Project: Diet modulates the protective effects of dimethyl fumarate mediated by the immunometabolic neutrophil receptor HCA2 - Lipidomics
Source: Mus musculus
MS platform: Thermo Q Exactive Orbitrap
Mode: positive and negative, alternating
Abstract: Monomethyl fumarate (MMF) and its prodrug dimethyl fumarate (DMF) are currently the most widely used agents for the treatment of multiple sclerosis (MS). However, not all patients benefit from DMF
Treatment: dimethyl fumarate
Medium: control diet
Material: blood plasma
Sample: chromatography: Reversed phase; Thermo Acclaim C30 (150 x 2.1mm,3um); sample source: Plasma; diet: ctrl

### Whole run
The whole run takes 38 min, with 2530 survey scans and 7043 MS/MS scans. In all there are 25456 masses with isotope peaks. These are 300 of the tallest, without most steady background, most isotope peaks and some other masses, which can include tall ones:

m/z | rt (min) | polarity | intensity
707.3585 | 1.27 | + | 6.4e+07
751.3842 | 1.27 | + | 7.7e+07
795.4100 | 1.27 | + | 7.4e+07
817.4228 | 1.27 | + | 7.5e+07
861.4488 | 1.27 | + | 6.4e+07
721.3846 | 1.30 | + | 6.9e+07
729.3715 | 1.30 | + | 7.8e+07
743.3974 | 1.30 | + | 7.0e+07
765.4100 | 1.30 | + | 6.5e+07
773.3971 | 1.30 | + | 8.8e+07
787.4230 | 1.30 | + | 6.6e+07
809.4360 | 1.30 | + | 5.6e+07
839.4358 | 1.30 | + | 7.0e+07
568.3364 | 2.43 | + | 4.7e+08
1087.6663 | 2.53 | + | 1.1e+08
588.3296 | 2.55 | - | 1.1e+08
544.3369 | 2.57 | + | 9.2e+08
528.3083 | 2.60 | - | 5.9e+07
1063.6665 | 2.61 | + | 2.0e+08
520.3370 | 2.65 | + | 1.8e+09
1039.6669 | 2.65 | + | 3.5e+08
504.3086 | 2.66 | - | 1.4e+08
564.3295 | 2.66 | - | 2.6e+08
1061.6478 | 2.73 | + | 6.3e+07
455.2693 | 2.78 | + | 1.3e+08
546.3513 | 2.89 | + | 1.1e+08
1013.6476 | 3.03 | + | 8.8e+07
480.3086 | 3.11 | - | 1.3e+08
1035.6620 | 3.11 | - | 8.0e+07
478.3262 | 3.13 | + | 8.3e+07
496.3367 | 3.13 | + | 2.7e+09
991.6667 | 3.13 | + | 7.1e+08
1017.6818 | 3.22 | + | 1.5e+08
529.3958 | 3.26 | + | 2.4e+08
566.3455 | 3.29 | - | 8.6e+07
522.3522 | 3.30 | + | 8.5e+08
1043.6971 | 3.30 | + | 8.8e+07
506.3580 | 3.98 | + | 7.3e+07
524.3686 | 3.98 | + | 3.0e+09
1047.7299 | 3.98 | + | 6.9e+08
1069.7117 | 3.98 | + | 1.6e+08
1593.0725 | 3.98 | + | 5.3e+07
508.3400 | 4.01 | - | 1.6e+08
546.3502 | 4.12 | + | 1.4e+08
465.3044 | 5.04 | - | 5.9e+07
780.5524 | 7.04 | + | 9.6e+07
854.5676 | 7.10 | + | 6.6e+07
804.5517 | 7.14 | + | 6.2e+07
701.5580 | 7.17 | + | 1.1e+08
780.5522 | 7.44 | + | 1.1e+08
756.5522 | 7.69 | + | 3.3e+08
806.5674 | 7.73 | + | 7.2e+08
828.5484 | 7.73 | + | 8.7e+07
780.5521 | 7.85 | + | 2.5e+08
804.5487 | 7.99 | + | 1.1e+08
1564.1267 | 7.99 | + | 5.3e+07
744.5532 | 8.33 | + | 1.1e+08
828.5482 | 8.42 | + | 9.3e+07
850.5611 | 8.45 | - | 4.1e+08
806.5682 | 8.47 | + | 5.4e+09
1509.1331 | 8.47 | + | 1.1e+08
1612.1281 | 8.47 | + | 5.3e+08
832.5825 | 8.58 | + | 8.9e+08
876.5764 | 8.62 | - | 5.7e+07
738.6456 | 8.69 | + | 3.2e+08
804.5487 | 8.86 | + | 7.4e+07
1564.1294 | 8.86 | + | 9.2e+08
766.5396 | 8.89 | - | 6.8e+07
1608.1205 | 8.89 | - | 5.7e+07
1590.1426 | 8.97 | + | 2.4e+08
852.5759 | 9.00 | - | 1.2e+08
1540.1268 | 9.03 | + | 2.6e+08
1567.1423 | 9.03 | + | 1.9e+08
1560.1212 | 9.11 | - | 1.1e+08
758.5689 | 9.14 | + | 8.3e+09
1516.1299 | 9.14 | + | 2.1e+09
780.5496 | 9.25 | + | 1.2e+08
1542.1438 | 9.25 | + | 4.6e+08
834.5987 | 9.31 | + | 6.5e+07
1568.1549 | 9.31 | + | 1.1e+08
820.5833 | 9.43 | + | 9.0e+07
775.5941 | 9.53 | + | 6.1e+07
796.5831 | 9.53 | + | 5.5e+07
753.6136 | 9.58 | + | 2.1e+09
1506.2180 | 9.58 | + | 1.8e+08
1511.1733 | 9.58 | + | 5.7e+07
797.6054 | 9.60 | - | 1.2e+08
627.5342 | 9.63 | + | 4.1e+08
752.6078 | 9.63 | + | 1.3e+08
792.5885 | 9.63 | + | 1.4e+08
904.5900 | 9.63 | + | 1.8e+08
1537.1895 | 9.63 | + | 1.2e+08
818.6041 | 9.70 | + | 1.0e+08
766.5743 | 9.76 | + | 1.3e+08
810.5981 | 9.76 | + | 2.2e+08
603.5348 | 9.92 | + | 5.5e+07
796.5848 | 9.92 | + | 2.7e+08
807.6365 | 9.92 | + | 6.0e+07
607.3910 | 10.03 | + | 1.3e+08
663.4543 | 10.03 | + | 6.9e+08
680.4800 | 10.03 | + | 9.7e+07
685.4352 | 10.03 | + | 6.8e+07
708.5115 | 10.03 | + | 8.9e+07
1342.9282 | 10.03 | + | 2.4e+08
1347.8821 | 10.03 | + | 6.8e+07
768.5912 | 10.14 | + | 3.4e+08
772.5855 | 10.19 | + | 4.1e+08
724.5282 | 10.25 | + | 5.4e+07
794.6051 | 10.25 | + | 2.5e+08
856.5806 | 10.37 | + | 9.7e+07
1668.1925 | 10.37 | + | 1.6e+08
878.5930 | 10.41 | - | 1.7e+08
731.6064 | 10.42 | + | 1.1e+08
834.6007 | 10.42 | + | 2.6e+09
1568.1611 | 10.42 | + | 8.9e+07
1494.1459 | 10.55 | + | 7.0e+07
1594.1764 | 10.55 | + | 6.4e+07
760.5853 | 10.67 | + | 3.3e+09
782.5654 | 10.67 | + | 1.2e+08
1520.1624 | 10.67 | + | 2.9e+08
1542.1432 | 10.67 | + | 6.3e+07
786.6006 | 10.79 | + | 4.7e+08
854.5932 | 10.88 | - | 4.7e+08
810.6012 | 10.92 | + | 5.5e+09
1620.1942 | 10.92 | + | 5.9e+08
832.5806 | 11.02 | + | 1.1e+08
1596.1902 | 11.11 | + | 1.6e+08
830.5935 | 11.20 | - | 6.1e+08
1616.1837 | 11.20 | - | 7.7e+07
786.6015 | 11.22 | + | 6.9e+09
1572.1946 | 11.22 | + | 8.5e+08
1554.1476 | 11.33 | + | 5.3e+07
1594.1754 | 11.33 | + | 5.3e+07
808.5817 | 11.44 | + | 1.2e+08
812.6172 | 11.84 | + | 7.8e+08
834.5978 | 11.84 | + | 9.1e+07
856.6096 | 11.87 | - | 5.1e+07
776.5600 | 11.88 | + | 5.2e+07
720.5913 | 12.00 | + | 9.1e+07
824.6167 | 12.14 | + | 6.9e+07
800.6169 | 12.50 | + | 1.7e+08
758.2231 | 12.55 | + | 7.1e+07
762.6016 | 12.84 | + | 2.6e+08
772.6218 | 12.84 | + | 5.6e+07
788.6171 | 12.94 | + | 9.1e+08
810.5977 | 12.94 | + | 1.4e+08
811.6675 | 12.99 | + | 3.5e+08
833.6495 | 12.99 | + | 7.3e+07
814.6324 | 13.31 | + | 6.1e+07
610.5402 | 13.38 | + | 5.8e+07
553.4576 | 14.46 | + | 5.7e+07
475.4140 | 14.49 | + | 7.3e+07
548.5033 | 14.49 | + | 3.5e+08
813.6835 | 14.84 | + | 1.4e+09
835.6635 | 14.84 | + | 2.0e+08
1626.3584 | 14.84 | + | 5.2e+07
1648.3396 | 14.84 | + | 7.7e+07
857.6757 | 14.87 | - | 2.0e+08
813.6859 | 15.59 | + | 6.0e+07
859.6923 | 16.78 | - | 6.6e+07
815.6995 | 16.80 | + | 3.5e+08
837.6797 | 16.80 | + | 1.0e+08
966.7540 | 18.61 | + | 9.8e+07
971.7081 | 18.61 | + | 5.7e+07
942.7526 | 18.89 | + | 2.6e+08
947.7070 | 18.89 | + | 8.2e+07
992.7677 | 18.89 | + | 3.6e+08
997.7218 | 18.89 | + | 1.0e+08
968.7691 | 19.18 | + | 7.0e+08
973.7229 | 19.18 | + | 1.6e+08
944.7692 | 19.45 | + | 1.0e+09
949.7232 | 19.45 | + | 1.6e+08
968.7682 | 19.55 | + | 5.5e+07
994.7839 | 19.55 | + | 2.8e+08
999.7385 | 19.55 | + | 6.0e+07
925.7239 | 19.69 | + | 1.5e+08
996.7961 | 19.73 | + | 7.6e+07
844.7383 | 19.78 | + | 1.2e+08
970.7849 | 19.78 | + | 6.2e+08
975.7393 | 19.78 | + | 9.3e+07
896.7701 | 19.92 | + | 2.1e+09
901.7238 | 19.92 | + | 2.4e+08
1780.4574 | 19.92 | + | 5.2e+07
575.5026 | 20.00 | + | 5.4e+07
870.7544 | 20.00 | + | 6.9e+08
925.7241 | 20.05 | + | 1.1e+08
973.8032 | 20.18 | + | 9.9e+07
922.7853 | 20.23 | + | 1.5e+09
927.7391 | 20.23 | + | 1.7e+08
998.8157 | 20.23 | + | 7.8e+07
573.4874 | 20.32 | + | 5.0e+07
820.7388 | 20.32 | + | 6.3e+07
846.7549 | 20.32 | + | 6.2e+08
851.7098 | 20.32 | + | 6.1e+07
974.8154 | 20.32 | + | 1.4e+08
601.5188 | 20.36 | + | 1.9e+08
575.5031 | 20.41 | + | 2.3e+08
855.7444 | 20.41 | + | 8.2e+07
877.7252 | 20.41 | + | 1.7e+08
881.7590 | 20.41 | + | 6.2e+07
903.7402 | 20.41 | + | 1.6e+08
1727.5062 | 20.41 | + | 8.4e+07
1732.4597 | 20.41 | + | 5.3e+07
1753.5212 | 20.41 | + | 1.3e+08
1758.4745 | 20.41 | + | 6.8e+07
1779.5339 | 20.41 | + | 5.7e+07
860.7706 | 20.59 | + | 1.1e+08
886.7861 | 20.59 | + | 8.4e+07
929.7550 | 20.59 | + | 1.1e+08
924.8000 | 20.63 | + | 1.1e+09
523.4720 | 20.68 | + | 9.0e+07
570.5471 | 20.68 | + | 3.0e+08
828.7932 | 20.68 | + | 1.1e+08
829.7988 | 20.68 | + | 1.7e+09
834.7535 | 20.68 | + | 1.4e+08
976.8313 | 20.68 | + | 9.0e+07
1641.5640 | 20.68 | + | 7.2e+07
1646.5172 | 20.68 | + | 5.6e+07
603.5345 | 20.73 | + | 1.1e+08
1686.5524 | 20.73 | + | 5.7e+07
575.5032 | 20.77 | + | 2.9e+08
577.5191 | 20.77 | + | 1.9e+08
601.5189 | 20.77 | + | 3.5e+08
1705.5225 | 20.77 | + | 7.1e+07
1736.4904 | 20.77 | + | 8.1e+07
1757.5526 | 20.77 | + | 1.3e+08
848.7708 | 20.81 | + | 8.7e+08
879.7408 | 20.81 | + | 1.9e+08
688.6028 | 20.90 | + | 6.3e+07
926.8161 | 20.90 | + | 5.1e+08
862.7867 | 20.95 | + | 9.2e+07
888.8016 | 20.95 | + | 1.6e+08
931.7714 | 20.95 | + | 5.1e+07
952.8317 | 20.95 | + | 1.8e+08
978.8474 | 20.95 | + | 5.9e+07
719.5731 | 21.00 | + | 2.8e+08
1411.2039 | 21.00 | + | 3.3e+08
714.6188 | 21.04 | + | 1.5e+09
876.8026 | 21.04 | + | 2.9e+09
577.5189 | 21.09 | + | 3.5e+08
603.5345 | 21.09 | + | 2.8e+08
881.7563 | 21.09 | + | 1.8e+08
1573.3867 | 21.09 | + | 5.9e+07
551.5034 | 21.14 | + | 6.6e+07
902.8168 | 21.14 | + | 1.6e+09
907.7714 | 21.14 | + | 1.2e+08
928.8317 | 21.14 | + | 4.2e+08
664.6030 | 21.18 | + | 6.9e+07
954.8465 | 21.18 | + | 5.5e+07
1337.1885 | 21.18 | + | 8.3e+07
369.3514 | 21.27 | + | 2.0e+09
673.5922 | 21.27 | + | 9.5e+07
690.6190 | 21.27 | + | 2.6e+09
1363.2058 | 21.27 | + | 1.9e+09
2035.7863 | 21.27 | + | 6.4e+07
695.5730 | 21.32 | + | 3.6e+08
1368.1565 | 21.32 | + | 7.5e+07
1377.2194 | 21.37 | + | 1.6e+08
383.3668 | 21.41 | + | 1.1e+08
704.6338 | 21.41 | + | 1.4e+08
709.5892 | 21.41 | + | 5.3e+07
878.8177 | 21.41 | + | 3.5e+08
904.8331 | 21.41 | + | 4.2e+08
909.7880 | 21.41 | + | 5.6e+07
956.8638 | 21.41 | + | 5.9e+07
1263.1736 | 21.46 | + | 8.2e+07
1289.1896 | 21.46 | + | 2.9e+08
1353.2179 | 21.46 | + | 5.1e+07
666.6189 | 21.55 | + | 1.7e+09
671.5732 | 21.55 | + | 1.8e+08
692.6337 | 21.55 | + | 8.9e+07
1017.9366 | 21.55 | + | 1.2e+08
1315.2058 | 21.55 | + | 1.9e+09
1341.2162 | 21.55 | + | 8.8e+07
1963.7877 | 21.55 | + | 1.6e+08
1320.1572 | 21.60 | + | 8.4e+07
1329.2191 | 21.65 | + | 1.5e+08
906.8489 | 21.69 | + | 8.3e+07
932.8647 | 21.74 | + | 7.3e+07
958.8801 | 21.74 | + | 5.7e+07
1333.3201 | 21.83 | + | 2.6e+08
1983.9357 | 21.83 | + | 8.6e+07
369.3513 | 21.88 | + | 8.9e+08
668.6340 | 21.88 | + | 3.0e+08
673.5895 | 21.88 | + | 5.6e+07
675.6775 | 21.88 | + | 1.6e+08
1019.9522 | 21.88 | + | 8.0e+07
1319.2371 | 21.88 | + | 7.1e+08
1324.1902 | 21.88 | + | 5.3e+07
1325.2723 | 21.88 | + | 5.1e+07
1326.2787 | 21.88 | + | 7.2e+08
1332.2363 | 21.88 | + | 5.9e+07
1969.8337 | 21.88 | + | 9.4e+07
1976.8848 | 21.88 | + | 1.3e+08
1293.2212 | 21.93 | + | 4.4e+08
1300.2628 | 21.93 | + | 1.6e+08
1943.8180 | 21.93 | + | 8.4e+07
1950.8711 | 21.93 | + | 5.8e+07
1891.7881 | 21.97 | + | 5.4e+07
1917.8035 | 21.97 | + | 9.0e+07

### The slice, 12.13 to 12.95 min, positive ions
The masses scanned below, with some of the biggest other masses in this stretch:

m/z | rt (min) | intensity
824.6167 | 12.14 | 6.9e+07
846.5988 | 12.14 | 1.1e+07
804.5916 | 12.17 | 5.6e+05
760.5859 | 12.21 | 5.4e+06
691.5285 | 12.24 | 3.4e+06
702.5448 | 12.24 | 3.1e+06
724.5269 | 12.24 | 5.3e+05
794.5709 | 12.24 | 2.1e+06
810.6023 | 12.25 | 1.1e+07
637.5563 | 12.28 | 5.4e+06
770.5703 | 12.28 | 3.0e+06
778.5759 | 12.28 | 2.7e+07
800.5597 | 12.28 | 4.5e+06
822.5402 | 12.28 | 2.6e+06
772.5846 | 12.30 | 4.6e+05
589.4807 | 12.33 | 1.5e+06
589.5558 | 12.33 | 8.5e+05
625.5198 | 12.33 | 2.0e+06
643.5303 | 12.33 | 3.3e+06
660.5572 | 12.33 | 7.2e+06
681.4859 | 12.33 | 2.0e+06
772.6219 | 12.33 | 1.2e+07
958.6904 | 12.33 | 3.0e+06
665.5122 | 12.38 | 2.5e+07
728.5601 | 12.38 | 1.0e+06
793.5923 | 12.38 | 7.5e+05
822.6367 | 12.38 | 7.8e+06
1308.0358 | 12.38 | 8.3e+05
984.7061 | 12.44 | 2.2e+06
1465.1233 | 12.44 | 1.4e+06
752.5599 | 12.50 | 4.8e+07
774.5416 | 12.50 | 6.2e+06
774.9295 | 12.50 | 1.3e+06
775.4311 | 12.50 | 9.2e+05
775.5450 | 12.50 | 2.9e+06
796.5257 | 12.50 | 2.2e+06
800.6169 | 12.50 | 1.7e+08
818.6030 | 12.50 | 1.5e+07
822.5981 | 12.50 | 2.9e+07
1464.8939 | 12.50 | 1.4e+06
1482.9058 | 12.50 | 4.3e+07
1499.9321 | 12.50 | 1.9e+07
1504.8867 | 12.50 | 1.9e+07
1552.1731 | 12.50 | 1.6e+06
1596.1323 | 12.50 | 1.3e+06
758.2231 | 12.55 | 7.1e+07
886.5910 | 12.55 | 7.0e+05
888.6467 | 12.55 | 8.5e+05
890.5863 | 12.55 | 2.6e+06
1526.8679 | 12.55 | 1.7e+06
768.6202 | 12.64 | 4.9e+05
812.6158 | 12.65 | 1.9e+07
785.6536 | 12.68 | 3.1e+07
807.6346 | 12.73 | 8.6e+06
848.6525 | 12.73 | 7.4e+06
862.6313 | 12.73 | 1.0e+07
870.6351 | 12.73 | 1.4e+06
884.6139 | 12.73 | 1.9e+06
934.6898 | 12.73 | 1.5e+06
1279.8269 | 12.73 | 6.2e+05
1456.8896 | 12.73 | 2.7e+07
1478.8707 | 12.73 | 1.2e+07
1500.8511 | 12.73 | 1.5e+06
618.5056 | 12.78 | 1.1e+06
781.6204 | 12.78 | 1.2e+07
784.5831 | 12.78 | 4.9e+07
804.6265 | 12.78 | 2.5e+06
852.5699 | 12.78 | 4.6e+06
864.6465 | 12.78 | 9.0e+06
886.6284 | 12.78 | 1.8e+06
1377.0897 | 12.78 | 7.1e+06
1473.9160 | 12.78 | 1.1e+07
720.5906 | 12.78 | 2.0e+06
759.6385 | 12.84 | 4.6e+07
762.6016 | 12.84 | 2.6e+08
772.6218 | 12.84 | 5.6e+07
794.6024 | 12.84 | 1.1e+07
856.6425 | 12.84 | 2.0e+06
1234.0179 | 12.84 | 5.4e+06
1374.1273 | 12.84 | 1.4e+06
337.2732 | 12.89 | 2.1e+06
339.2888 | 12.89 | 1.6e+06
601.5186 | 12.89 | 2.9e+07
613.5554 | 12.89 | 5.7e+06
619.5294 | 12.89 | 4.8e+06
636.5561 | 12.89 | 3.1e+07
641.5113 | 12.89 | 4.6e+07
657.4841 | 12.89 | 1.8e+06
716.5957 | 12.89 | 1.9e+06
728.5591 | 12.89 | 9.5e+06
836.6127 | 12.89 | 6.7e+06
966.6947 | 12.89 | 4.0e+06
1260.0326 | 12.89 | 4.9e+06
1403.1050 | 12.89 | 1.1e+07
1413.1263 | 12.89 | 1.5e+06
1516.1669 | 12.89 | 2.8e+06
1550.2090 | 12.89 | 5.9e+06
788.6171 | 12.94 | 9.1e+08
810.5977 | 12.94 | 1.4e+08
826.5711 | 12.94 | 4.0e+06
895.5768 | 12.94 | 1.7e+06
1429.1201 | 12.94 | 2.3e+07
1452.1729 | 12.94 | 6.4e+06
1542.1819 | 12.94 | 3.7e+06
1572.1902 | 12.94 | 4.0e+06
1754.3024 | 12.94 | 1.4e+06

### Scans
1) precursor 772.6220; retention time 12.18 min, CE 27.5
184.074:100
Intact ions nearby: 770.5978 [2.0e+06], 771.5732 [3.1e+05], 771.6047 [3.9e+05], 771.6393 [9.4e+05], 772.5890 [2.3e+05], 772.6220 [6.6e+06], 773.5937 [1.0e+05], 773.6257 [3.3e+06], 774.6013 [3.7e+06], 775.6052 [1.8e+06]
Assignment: Lipid PC O-36:2 (C44H86NO7P, [M+H]+); chains and positions are not fixed. Confidence 0.96.
Annotated peaks:
- 184.074: C5H15NO4P+

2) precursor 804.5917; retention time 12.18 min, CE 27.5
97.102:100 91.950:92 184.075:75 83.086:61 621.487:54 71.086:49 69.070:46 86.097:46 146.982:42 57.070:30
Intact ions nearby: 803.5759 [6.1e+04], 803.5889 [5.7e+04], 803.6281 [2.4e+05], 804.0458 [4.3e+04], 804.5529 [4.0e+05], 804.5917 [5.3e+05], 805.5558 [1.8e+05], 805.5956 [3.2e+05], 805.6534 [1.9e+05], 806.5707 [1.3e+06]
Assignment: By mass alone: 97.102 C7H13+, 86.097 C5H12N+, 83.086 C6H11+, 71.086 C5H11+, 69.070 C5H9+, 57.070 C4H9+. Formula: undetermined. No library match.

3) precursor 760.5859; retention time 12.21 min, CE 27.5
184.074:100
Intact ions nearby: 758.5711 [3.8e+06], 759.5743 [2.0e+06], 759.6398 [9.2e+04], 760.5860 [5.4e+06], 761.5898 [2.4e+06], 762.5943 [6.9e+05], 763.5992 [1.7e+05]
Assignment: Level 3: PC 34:1 | C42H82NO8P | [M+H]+. Sum composition; the individual chains are not resolved.
Annotated peaks:
- 184.074: C5H15NO4P+

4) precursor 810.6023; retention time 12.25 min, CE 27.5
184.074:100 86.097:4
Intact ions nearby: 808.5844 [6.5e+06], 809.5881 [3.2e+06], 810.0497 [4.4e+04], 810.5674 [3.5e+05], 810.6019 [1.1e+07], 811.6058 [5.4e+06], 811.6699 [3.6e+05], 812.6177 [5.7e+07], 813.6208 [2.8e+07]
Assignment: Likely formula C46H84NO8P ([M+H]+, ion C46H85NO8P+). Confidence 0.92.
Annotated peaks:
- 86.097: C5H12N+
- 184.074: C5H15NO4P+

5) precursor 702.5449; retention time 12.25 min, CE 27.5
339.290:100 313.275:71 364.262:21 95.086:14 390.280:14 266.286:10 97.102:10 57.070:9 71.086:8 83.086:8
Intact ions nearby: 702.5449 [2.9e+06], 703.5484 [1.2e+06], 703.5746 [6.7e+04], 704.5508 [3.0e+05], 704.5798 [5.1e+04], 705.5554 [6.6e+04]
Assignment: The ion is C39H77NO7P+. Confidence 1.00. Class: Glycerophospholipids.
Annotated peaks:
- 57.070: C4H9+
- 71.086: C5H11+
- 83.086: C6H11+
- 95.086: C7H11+
- 97.102: C7H13+
- 266.286: C18H36N+
- 313.275: C19H37O3+
- 339.290: C21H39O3+
- 390.280: C20H41NO4P+

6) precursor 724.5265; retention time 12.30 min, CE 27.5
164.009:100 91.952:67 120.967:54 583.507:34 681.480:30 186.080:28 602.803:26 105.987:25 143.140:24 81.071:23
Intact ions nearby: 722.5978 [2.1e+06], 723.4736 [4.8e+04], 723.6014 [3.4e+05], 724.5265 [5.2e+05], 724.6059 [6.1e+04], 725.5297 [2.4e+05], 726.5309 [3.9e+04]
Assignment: The ion is C39H76NNaO7P+. Another ion of the same compound would help confirm this.

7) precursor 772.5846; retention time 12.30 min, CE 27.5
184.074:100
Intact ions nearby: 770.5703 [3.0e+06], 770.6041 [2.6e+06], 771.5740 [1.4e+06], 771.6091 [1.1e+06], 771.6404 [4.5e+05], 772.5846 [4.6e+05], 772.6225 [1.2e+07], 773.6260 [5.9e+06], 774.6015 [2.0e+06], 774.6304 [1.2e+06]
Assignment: Likely formula C43H82NO8P ([M+H]+, ion C43H83NO8P+). Confidence 0.94.
Annotated peaks:
- 184.074: C5H15NO4P+

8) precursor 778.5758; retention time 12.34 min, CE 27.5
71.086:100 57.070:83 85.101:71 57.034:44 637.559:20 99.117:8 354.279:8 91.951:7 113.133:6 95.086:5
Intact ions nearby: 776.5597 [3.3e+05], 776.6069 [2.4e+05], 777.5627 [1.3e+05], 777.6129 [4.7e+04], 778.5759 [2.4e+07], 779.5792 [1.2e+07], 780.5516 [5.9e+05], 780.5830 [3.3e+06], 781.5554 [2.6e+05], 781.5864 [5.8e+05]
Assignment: The ion is C45H81NO7P+. Confidence 0.91. Class: Glycerophospholipids.
Annotated peaks:
- 57.034: C3H5O+
- 57.070: C4H9+
- 71.086: C5H11+
- 85.101: C6H13+
- 95.086: C7H11+
- 99.117: C7H15+
- 113.133: C8H17+
- 637.559: C43H73O3+

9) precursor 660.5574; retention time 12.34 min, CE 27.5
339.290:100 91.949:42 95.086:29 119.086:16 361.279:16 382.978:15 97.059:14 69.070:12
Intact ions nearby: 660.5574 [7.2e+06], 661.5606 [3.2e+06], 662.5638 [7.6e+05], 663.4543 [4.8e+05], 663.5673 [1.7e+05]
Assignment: Likely formula C41H70O5 ([M+NH4]+, ion C41H74NO5+). Confidence 0.93.
Annotated peaks:
- 69.070: C5H9+
- 95.086: C7H11+
- 119.086: C9H11+
- 339.290: C21H39O3+
- 361.279: C26H35N+•

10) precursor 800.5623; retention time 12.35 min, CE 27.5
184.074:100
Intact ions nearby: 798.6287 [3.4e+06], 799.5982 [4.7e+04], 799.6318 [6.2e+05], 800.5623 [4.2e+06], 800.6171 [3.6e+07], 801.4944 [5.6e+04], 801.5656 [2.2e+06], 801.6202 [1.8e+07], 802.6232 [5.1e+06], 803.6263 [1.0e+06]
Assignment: Elutes with scan 8, and the two masses fit one molecule, C45H80NO7P, as [M+H]+ there and [M+Na]+ here. From this scan alone: Best ion formula, uncertain: C42H84KNO8P+. Another ion of the same compound would help confirm this. Confidence 0.50. The spectrum may be mixed.

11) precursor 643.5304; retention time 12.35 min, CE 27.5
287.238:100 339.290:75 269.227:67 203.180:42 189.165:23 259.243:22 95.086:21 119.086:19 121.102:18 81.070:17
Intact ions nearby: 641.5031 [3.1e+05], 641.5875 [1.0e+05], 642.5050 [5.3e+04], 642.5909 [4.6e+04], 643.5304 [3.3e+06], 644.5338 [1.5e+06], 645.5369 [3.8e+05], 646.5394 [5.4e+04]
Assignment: Likely formula C41H70O5 ([M+H]+, ion C41H71O5+). Confidence 0.97.
Annotated peaks:
- 81.070: C6H9+
- 95.086: C7H11+
- 119.086: C9H11+
- 121.102: C9H13+
- 189.165: C14H21+
- 203.180: C15H23+
- 259.243: C19H31+
- 269.227: C20H29+
- 287.238: C20H31O+
- 339.290: C21H39O3+

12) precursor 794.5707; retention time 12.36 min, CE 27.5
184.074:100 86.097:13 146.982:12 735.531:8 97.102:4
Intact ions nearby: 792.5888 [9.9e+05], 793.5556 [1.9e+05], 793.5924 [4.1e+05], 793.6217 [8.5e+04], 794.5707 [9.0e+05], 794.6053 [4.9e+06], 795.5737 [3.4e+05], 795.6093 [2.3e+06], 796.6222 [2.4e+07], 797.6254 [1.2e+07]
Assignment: Best ion formula, uncertain: C45H81NO8P+. The spectrum may be mixed.
Annotated peaks:
- 86.097: C5H12N+
- 97.102: C7H13+
- 184.074: C5H15NO4P+
- 735.531: C43H76O7P+ (C2H5NO lost)

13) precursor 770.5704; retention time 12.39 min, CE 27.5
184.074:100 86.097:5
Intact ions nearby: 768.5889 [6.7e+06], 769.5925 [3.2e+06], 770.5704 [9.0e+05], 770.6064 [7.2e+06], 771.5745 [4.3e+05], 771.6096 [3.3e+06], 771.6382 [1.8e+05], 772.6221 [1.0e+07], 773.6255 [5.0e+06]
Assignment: Likely formula C43H80NO8P ([M+H]+, ion C43H81NO8P+). Confidence 0.97.
Annotated peaks:
- 86.097: C5H12N+
- 184.074: C5H15NO4P+

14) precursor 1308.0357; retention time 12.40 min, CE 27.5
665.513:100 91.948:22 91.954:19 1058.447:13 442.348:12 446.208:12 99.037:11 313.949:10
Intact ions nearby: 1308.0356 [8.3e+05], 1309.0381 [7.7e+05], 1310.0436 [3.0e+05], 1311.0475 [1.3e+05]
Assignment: Appears at about the same time as scan 9, and together they fit one molecule, C41H70O5, as [M+NH4]+ there and [2M+Na]+ here. So this ion is probably C82H140NaO10+.

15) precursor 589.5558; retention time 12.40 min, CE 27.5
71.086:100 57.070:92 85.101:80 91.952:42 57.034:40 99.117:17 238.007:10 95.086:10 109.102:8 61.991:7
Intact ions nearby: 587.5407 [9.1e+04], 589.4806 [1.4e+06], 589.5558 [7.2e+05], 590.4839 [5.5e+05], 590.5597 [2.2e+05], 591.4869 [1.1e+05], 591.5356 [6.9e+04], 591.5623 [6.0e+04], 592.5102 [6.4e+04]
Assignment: The ion is C39H73O3+. Confidence 0.96.
Annotated peaks:
- 57.034: C3H5O+
- 57.070: C4H9+
- 71.086: C5H11+
- 85.101: C6H13+
- 95.086: C7H11+
- 99.117: C7H15+
- 109.102: C8H13+

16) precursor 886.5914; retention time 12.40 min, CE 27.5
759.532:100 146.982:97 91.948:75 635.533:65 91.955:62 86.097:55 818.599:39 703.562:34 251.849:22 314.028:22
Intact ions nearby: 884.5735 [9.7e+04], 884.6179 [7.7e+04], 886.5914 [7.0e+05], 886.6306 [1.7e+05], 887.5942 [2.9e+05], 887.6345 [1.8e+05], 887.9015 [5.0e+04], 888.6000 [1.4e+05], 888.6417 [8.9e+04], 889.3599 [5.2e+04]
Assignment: By mass alone: 86.097 C5H12N+. Commonly read as 86.097 (leucine or isoleucine immonium), though other structures fit. Formula: undetermined. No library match.

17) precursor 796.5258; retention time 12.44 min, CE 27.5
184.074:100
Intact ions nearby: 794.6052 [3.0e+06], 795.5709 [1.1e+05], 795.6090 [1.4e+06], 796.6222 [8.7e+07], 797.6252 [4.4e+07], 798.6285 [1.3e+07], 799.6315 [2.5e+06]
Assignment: Lipid PC 34:2 (C42H80NO8P, [M+K]+); chains and positions are not fixed. Another ion of the same compound would help confirm this. Confidence 0.92.

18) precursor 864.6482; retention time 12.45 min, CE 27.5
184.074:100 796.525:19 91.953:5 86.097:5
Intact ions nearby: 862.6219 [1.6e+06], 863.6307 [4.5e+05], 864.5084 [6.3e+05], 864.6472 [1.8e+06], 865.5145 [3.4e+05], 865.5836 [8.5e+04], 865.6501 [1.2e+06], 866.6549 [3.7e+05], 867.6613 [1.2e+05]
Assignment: Level 3: PC 42:5 | C50H90NO8P | [M+H]+.
Annotated peaks:
- 86.097: C5H12N+
- 184.074: C5H15NO4P+

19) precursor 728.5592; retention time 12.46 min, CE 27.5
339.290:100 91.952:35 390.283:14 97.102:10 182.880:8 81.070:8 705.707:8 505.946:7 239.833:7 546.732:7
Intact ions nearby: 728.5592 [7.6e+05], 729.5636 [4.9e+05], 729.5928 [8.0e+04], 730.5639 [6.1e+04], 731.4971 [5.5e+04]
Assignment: Likely the lipid PE O-36:3 (C41H78NO7P, [M+H]+). This scan alone may not settle the call. Confidence 0.75.
Annotated peaks:
- 81.070: C6H9+
- 97.102: C7H13+
- 339.290: C21H39O3+
- 390.283: C27H36NO+

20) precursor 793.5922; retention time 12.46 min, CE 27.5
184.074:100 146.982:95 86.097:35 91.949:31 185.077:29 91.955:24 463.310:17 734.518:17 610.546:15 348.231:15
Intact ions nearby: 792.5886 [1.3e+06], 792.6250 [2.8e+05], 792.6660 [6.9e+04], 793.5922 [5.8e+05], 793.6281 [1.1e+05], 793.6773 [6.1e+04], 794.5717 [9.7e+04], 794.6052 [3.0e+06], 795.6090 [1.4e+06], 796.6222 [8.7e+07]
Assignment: Best ion formula, uncertain: C46H83NO7P+. What was isolated is the M+1 isotope of that ion.

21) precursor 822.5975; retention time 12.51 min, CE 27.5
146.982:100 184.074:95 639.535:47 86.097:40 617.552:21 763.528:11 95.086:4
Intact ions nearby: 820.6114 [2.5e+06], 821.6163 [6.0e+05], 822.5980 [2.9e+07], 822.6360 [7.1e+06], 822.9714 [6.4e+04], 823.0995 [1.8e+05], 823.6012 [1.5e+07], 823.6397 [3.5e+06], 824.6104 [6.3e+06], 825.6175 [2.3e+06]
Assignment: The ion is C45H86NNaO8P+. Confidence 0.98. Class: Glycerophospholipids. Another ion of the same compound would help confirm this.
Annotated peaks:
- 86.097: C5H12N+
- 95.086: C7H11+
- 146.982: C2H5NaO4P+
- 763.528: C42H77NaO8P+ (C3H9N lost)

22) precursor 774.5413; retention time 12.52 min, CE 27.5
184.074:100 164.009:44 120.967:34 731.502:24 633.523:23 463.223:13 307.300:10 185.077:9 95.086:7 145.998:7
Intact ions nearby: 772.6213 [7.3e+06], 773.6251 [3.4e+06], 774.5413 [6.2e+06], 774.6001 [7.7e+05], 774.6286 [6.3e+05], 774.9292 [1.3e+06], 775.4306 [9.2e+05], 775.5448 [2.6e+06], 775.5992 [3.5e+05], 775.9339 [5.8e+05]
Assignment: Precursor ion composition C45H77NO7P+; no structure assigned.
Annotated peaks:
- 95.086: C7H11+
- 184.074: C5H15NO4P+
- 307.300: C21H39O+
- 463.223: C25H36O6P+
- 731.502: C43H72O7P+ (C2H5N lost)

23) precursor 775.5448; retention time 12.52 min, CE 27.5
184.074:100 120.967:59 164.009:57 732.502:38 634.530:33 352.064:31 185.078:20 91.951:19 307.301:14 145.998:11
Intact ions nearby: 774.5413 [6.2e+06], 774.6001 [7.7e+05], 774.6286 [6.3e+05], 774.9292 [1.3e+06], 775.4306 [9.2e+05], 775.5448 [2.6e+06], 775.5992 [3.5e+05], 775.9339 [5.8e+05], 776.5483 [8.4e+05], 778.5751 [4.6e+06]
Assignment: Precursor loses C2H8NO4P to 634.530. Formula: undetermined. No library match.

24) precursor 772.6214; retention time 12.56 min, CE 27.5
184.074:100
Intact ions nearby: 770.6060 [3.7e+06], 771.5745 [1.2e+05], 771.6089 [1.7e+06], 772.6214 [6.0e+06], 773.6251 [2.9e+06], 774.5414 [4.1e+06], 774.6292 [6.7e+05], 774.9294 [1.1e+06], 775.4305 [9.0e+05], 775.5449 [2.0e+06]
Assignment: Level 3: PC O-36:2 | C44H86NO7P | [M+H]+.
Annotated peaks:
- 184.074: C5H15NO4P+

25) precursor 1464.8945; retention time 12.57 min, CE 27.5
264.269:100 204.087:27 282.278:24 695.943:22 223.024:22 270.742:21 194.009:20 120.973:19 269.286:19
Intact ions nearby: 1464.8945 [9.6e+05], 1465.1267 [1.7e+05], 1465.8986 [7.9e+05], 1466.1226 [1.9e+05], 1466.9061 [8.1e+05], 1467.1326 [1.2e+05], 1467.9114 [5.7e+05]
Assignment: Best ion formula, uncertain: C73H130N3O26+. Another ion of the same compound would help confirm this. Confidence 0.72.
Annotated peaks:
- 204.087: C8H14NO5+
- 223.024: C10H7O6+
- 264.269: C18H34N+
- 269.286: C18H37O+
- 282.278: C18H36NO+

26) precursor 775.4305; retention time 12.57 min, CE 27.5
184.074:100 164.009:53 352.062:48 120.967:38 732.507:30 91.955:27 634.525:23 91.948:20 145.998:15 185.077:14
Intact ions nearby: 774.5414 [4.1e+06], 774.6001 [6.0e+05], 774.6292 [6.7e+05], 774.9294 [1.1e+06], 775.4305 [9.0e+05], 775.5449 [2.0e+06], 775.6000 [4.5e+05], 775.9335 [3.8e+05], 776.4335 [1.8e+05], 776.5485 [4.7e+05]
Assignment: Formula: undetermined. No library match. The spectrum may be mixed.

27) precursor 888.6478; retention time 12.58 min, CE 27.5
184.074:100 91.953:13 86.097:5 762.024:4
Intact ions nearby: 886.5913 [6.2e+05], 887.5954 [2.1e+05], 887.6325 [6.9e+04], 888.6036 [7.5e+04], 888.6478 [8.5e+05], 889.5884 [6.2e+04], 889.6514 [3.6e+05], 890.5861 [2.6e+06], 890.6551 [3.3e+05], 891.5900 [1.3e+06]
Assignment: Likely the lipid PC 44:7 (C52H90NO8P, [M+H]+). Confidence 0.90.
Annotated peaks:
- 86.097: C5H12N+
- 184.074: C5H15NO4P+

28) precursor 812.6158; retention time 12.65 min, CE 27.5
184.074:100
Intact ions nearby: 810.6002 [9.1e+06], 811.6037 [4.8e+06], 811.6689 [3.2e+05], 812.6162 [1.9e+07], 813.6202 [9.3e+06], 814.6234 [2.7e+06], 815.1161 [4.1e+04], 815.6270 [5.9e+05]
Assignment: Lipid PC 38:3 (C46H86NO8P, [M+H]+); chains and positions are not fixed. Confidence 0.96.
Annotated peaks:
- 184.074: C5H15NO4P+

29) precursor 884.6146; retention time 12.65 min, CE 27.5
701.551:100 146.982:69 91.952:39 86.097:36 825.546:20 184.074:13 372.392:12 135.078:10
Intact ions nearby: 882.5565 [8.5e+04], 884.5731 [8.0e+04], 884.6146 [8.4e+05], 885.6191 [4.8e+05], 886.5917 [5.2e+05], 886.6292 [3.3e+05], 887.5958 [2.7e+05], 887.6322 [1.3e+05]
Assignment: Likely the lipid PC 42:6 (C50H88NO8P, [M+Na]+). Another ion of the same compound would help confirm this. Confidence 0.87.
Annotated peaks:
- 86.097: C5H12N+
- 135.078: C7H12NaO+
- 146.982: C2H5NaO4P+
- 825.546: C47H79NaO8P+ (C3H9N lost)

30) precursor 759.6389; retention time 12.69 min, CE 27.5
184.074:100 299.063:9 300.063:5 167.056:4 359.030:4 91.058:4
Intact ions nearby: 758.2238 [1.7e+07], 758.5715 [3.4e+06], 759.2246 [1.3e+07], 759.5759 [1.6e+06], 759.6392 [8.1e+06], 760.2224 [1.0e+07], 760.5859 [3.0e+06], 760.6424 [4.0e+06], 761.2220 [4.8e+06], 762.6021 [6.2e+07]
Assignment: Lipid SM 38:1;O2 (C43H87N2O6P, [M+H]+); chains and positions are not fixed. Confidence 0.96.
Annotated peaks:
- 184.074: C5H15NO4P+

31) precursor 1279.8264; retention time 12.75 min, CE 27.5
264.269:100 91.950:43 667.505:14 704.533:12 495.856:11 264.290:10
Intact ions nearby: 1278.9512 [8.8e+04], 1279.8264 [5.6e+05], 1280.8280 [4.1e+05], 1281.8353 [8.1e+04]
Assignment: Likely formula C65H118N2O22 ([M+H]+, ion C65H119N2O22+). This scan alone may not settle the call. Confidence 0.74.
Structure candidates for C65H118N2O22 [M+H]+, most likely first:
- CCCCCCCCC=CCCCCCCCCCCCCCC(=O)NC(COC1OC(CO)C(OC2OC(CO)C(O)C(OC3(C(=O)O)CC(O)C(NC(=O)CO)C(C(O)C(O)CO)O3)C2O)C(O)C1O)C(O)C=CCCCCCCCCCCCCC, p=11%
- something else, p=89%
Annotated peaks:
- 264.269: C18H34N+

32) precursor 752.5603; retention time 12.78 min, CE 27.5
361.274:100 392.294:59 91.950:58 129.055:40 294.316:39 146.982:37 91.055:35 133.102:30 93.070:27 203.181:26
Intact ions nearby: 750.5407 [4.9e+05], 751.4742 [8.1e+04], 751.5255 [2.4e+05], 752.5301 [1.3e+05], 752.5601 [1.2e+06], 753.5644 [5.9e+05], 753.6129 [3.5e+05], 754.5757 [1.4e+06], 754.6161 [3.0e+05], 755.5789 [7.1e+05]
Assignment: The ion is C43H79NO7P+. Confidence 0.98.
Annotated peaks:
- 91.055: C7H7+
- 93.070: C7H9+
- 129.055: C6H9O3+
- 133.102: C10H13+
- 203.181: C15H23+
- 294.316: C20H40N+
- 361.274: C23H37O3+

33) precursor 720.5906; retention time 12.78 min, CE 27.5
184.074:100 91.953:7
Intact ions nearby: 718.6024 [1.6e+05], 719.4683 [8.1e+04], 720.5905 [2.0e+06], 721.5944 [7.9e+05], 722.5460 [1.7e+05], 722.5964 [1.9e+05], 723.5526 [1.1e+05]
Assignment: Level 3: PC O-32:0 | C40H82NO7P | [M+H]+.
Annotated peaks:
- 184.074: C5H15NO4P+

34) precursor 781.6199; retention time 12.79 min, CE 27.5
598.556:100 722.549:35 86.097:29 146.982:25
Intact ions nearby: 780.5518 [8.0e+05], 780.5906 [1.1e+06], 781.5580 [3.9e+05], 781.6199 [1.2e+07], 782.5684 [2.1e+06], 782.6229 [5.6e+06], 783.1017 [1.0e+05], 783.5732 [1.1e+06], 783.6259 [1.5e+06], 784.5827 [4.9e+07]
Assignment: Elutes with scan 30, and the two masses fit one molecule, C43H87N2O6P, as [M+H]+ there and [M+Na]+ here. So this ion is probably C43H87N2NaO6P+.
Annotated peaks:
- 86.097: C5H12N+
- 146.982: C2H5NaO4P+
- 722.549: C40H78NNaO6P+ (C3H9N lost)

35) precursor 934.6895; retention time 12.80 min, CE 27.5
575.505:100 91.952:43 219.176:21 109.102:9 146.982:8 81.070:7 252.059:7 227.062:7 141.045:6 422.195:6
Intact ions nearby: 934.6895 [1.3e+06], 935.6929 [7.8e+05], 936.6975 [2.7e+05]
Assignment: By mass alone: 141.045 C9H5N2+, 109.102 C8H13+, 81.070 C6H9+. Formula: undetermined. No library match.

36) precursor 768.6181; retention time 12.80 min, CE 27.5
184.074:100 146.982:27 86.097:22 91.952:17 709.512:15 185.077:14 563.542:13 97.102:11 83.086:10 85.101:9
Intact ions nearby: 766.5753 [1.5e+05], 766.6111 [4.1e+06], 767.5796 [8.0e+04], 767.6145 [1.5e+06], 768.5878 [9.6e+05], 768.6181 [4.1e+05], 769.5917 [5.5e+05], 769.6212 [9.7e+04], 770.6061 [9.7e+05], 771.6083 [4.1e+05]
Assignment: By mass alone: 97.102 C7H13+, 86.097 C5H12N+, 85.101 C6H13+, 83.086 C6H11+. Formula: undetermined. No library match. The spectrum may be mixed.

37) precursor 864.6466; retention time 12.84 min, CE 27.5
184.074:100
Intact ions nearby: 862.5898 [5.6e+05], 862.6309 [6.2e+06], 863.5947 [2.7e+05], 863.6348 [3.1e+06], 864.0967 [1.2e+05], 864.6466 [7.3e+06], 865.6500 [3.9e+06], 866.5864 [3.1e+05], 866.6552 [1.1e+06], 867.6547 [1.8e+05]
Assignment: Lipid: PC 42:5 (C50H90NO8P, [M+H]+). Sum composition; the individual chains are not resolved.
Annotated peaks:
- 184.074: C5H15NO4P+

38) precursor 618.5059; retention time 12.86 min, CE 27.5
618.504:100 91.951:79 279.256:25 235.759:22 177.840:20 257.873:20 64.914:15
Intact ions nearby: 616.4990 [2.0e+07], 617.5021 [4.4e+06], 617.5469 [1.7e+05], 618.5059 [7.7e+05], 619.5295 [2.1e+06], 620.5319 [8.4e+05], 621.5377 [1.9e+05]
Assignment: Likely inorganic or metal-containing ion. Confidence 0.65.

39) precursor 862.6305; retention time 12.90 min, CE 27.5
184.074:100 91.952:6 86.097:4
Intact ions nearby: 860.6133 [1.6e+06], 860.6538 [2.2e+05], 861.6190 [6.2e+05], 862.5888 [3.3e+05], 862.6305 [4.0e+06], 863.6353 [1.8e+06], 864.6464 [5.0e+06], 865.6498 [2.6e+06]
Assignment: This mass peaks at the same time as that of scan 29, and the two masses fit one molecule, C50H88NO8P, as [M+Na]+ there and [M+H]+ here. So this ion is probably C50H89NO8P+.
Annotated peaks:
- 86.097: C5H12N+
- 184.074: C5H15NO4P+

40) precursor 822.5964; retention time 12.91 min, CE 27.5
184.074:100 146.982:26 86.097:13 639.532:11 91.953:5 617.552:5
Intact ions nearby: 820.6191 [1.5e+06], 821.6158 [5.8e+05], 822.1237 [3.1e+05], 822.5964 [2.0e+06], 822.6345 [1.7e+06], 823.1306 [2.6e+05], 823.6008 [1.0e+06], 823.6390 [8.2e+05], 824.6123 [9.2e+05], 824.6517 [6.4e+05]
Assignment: The ion is C45H86NNaO8P+. Another ion of the same compound would help confirm this. Confidence 0.96.
Annotated peaks:
- 86.097: C5H12N+
- 146.982: C2H5NaO4P+

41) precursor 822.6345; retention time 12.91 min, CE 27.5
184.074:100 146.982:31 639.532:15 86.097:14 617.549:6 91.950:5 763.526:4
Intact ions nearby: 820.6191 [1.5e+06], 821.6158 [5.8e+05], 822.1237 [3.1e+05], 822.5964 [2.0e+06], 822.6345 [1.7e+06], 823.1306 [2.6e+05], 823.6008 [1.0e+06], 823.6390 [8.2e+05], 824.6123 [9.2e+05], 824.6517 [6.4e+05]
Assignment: Likely formula C48H88NO7P ([M+H]+, ion C48H89NO7P+). This scan alone may not settle the call. Confidence 0.93. The spectrum may be mixed.
Annotated peaks:
- 86.097: C5H12N+
- 184.074: C5H15NO4P+
- 617.549: C40H73O4+
- 639.532: C35H76O7P+

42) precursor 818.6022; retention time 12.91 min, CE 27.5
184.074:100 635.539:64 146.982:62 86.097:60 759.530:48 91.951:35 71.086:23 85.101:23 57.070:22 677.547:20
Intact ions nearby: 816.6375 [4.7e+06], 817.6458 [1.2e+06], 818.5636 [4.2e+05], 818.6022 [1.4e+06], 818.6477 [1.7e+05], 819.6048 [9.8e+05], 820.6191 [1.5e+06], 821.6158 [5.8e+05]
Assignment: Precursor loses C3H9N to 759.530. By mass alone: 86.097 C5H12N+, 85.101 C6H13+, 71.086 C5H11+, 57.070 C4H9+. Formula: undetermined. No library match.

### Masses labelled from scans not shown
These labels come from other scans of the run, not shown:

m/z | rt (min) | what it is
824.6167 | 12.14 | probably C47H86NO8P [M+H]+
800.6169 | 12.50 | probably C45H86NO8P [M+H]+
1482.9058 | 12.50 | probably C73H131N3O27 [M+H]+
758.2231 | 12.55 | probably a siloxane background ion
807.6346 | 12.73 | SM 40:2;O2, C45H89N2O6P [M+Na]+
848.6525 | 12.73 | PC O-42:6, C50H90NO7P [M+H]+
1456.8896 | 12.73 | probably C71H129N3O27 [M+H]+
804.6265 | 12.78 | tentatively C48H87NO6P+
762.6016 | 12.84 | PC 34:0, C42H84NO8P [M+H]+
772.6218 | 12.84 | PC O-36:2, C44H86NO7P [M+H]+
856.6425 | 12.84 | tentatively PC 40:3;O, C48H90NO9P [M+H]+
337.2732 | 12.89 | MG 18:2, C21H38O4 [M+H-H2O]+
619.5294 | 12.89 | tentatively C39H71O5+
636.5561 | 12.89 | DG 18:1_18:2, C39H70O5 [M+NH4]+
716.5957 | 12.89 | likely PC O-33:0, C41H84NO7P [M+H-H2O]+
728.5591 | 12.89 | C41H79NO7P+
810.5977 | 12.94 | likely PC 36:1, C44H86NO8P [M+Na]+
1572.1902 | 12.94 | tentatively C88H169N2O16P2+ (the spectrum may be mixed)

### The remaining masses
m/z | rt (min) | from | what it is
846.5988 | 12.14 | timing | probably [M+Na]+ of the molecule that gives 824.6167 (C47H86NO8P)
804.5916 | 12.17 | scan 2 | unknown
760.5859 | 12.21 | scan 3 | PC 34:1, C42H82NO8P [M+H]+
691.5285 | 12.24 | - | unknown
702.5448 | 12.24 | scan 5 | C39H77NO7P+
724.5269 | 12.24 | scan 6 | probably C39H76NNaO7P+
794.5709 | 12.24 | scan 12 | tentatively C45H81NO8P+ (the spectrum may be mixed)
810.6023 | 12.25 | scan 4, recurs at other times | probably C46H84NO8P [M+H]+ (perhaps background, or a peak's tail)
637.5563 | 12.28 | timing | probably an in-source fragment of the molecule that gives 778.5759 (C45H80NO7P)
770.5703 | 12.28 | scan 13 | probably C43H80NO8P [M+H]+
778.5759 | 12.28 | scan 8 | C45H81NO7P+, which with 822.5402 and 637.5563 fits [M+H]+ of C45H80NO7P
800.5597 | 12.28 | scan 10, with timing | tentatively C42H84KNO8P+ (the spectrum may be mixed), though it may just be [M+Na]+ of the molecule that gives 778.5759 (C45H80NO7P)
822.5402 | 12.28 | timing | probably [M+2Na-H]+ of the molecule that gives 778.5759 (C45H80NO7P)
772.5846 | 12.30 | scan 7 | probably C43H82NO8P [M+H]+
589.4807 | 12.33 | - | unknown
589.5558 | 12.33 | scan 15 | C39H73O3+
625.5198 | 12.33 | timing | probably [M+H-H2O]+ of the molecule that gives 643.5303 (C41H70O5)
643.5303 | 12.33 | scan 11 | probably C41H70O5 [M+H]+
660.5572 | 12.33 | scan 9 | probably C41H70O5 [M+NH4]+
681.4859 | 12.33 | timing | probably [M+K]+ of the molecule that gives 660.5572 (C41H70O5)
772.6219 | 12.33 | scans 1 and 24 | PC O-36:2, C44H86NO7P [M+H]+
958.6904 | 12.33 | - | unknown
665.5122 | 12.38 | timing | probably [M+Na]+ of the molecule that gives 660.5572 (C41H70O5)
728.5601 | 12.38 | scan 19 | likely PE O-36:3, C41H78NO7P [M+H]+
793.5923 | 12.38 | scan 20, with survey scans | probably an isotope peak of 792.5887
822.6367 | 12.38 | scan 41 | probably C48H88NO7P [M+H]+ (the spectrum may be mixed)
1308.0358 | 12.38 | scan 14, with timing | probably [2M+Na]+ of the molecule that gives 660.5572 (C41H70O5)
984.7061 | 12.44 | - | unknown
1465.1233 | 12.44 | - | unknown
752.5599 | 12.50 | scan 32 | C43H79NO7P+
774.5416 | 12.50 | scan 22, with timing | C45H77NO7P+, though it may just be [M+Na]+ of the molecule that gives 752.5599 (C43H78NO7P)
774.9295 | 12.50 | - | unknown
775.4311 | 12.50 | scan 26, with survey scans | probably an isotope peak of 774.9295
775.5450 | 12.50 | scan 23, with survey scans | probably an isotope peak of 774.5416
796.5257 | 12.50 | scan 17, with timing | likely PC 34:2, C42H80NO8P [M+K]+, though it may just be [M+2Na-H]+ of the molecule that gives 752.5599 (C43H78NO7P)
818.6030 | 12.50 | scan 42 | unknown
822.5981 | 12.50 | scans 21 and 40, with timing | probably [M+Na]+ of the molecule that gives 800.6169 (C45H86NO8P)
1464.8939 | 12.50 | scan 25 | tentatively C73H130N3O26+
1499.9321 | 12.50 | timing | probably [M+NH4]+ of the molecule that gives 1482.9058 (C73H131N3O27)
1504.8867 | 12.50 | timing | probably [M+Na]+ of the molecule that gives 1482.9058 (C73H131N3O27)
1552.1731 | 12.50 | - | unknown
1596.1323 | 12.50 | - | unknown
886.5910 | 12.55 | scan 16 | unknown
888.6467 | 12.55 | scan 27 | likely PC 44:7, C52H90NO8P [M+H]+
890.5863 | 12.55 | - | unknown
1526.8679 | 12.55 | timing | probably [M+2Na-H]+ of the molecule that gives 1482.9058 (C73H131N3O27)
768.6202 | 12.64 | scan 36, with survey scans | probably an isotope peak of 766.6111
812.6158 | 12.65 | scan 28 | PC 38:3, C46H86NO8P [M+H]+
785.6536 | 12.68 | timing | probably [M+H]+ of the molecule that gives 807.6346 (SM 40:2;O2)
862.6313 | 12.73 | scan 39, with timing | probably [M+H]+ of the molecule that gives 884.6139 (likely PC 42:6)
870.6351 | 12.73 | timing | probably [M+Na]+ of the molecule that gives 848.6525 (PC O-42:6)
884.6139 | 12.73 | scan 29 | likely PC 42:6, C50H88NO8P [M+Na]+
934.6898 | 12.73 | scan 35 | unknown
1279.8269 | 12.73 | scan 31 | probably C65H118N2O22 [M+H]+
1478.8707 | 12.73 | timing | probably [M+Na]+ of the molecule that gives 1456.8896 (C71H129N3O27)
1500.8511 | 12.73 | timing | probably [M+2Na-H]+ of the molecule that gives 1456.8896 (C71H129N3O27)
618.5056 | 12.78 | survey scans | probably an isotope peak of 615.4958
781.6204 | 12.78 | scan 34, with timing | probably [M+Na]+ of the molecule that gives 759.6385 (SM 38:1;O2)
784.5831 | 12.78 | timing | probably [M+Na]+ of the molecule that gives 762.6016 (PC 34:0)
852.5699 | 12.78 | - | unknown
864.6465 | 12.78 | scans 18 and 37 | PC 42:5, C50H90NO8P [M+H]+
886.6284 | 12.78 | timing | probably [M+Na]+ of the molecule that gives 864.6465 (PC 42:5)
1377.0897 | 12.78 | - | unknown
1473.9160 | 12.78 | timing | probably [M+NH4]+ of the molecule that gives 1456.8896 (C71H129N3O27)
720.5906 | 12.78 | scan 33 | PC O-32:0, C40H82NO7P [M+H]+
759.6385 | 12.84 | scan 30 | SM 38:1;O2, C43H87N2O6P [M+H]+
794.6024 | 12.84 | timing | probably [M+Na]+ of the molecule that gives 772.6218 (PC O-36:2)
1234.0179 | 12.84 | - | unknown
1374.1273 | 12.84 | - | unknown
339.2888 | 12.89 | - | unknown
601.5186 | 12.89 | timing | probably [M+H-H2O]+ of the molecule that gives 619.5294 (tentatively C39H70O5)
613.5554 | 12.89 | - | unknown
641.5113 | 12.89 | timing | probably [M+Na]+ of the molecule that gives 636.5561 (DG 18:1_18:2)
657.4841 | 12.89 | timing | probably [M+K]+ of the molecule that gives 636.5561 (DG 18:1_18:2)
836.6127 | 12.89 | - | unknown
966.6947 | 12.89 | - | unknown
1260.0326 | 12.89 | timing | probably [2M+Na]+ of the molecule that gives 636.5561 (DG 18:1_18:2)
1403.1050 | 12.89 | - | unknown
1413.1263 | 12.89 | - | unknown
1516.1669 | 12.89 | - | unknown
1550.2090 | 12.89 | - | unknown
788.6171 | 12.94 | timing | probably [M+H]+ of the molecule that gives 810.5977 (likely PC 36:1)
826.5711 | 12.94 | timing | probably [M+K]+ of the molecule that gives 810.5977 (likely PC 36:1)
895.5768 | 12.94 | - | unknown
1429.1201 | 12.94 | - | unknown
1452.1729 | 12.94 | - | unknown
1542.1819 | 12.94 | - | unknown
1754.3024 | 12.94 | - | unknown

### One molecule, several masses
- At 12.14 min, 2 masses probably come from one molecule, C47H86NO8P: 824.6167 [M+H]+ and 846.5988 [M+Na]+.
- At 12.28 min, 3 masses probably come from one molecule, C45H80NO7P: 778.5759 [M+H]+, 822.5402 [M+2Na-H]+ and 637.5563 fragment.
- At 12.33 min, 4 masses probably come from one molecule, C41H70O5: 660.5572 [M+NH4]+, 665.5122 [M+Na]+, 681.4859 [M+K]+ and 1308.0358 [2M+Na]+.
- At 12.33 min, 2 masses probably come from one molecule, C41H70O5: 643.5303 [M+H]+ and 625.5198 [M+H-H2O]+.
- At 12.50 min, 2 masses probably come from one molecule, C45H86NO8P: 800.6169 [M+H]+ and 822.5981 [M+Na]+.
- At 12.50 min, 4 masses probably come from one molecule, C73H131N3O27: 1482.9058 [M+H]+, 1504.8867 [M+Na]+, 1499.9321 [M+NH4]+ and 1526.8679 [M+2Na-H]+.
- At 12.73 min, 2 masses probably come from one molecule, likely PC 42:6 (C50H88NO8P): 884.6139 [M+Na]+ and 862.6313 [M+H]+.
- At 12.73 min, 2 masses probably come from one molecule, SM 40:2;O2 (C45H89N2O6P): 807.6346 [M+Na]+ and 785.6536 [M+H]+.
- At 12.73 min, 2 masses probably come from one molecule, PC O-42:6 (C50H90NO7P): 848.6525 [M+H]+ and 870.6351 [M+Na]+.
- At 12.73 min, 4 masses probably come from one molecule, C71H129N3O27: 1456.8896 [M+H]+, 1478.8707 [M+Na]+, 1473.9160 [M+NH4]+ and 1500.8511 [M+2Na-H]+.
- At 12.78 min, 2 masses probably come from one molecule, PC 42:5 (C50H90NO8P): 864.6465 [M+H]+ and 886.6284 [M+Na]+.
- At 12.84 min, 2 masses probably come from one molecule, SM 38:1;O2 (C43H87N2O6P): 759.6385 [M+H]+ and 781.6204 [M+Na]+.
- At 12.84 min, 2 masses probably come from one molecule, PC 34:0 (C42H84NO8P): 762.6016 [M+H]+ and 784.5831 [M+Na]+.
- At 12.84 min, 2 masses probably come from one molecule, PC O-36:2 (C44H86NO7P): 772.6218 [M+H]+ and 794.6024 [M+Na]+.
- At 12.89 min, 4 masses probably come from one molecule, DG 18:1_18:2 (C39H70O5): 636.5561 [M+NH4]+, 641.5113 [M+Na]+, 657.4841 [M+K]+ and 1260.0326 [2M+Na]+.
- At 12.89 min, 2 masses probably come from one molecule, C39H70O5: 619.5294 [M+H]+ and 601.5186 [M+H-H2O]+.
- At 12.94 min, 3 masses probably come from one molecule, likely PC 36:1 (C44H86NO8P): 810.5977 [M+Na]+, 788.6171 [M+H]+ and 826.5711 [M+K]+.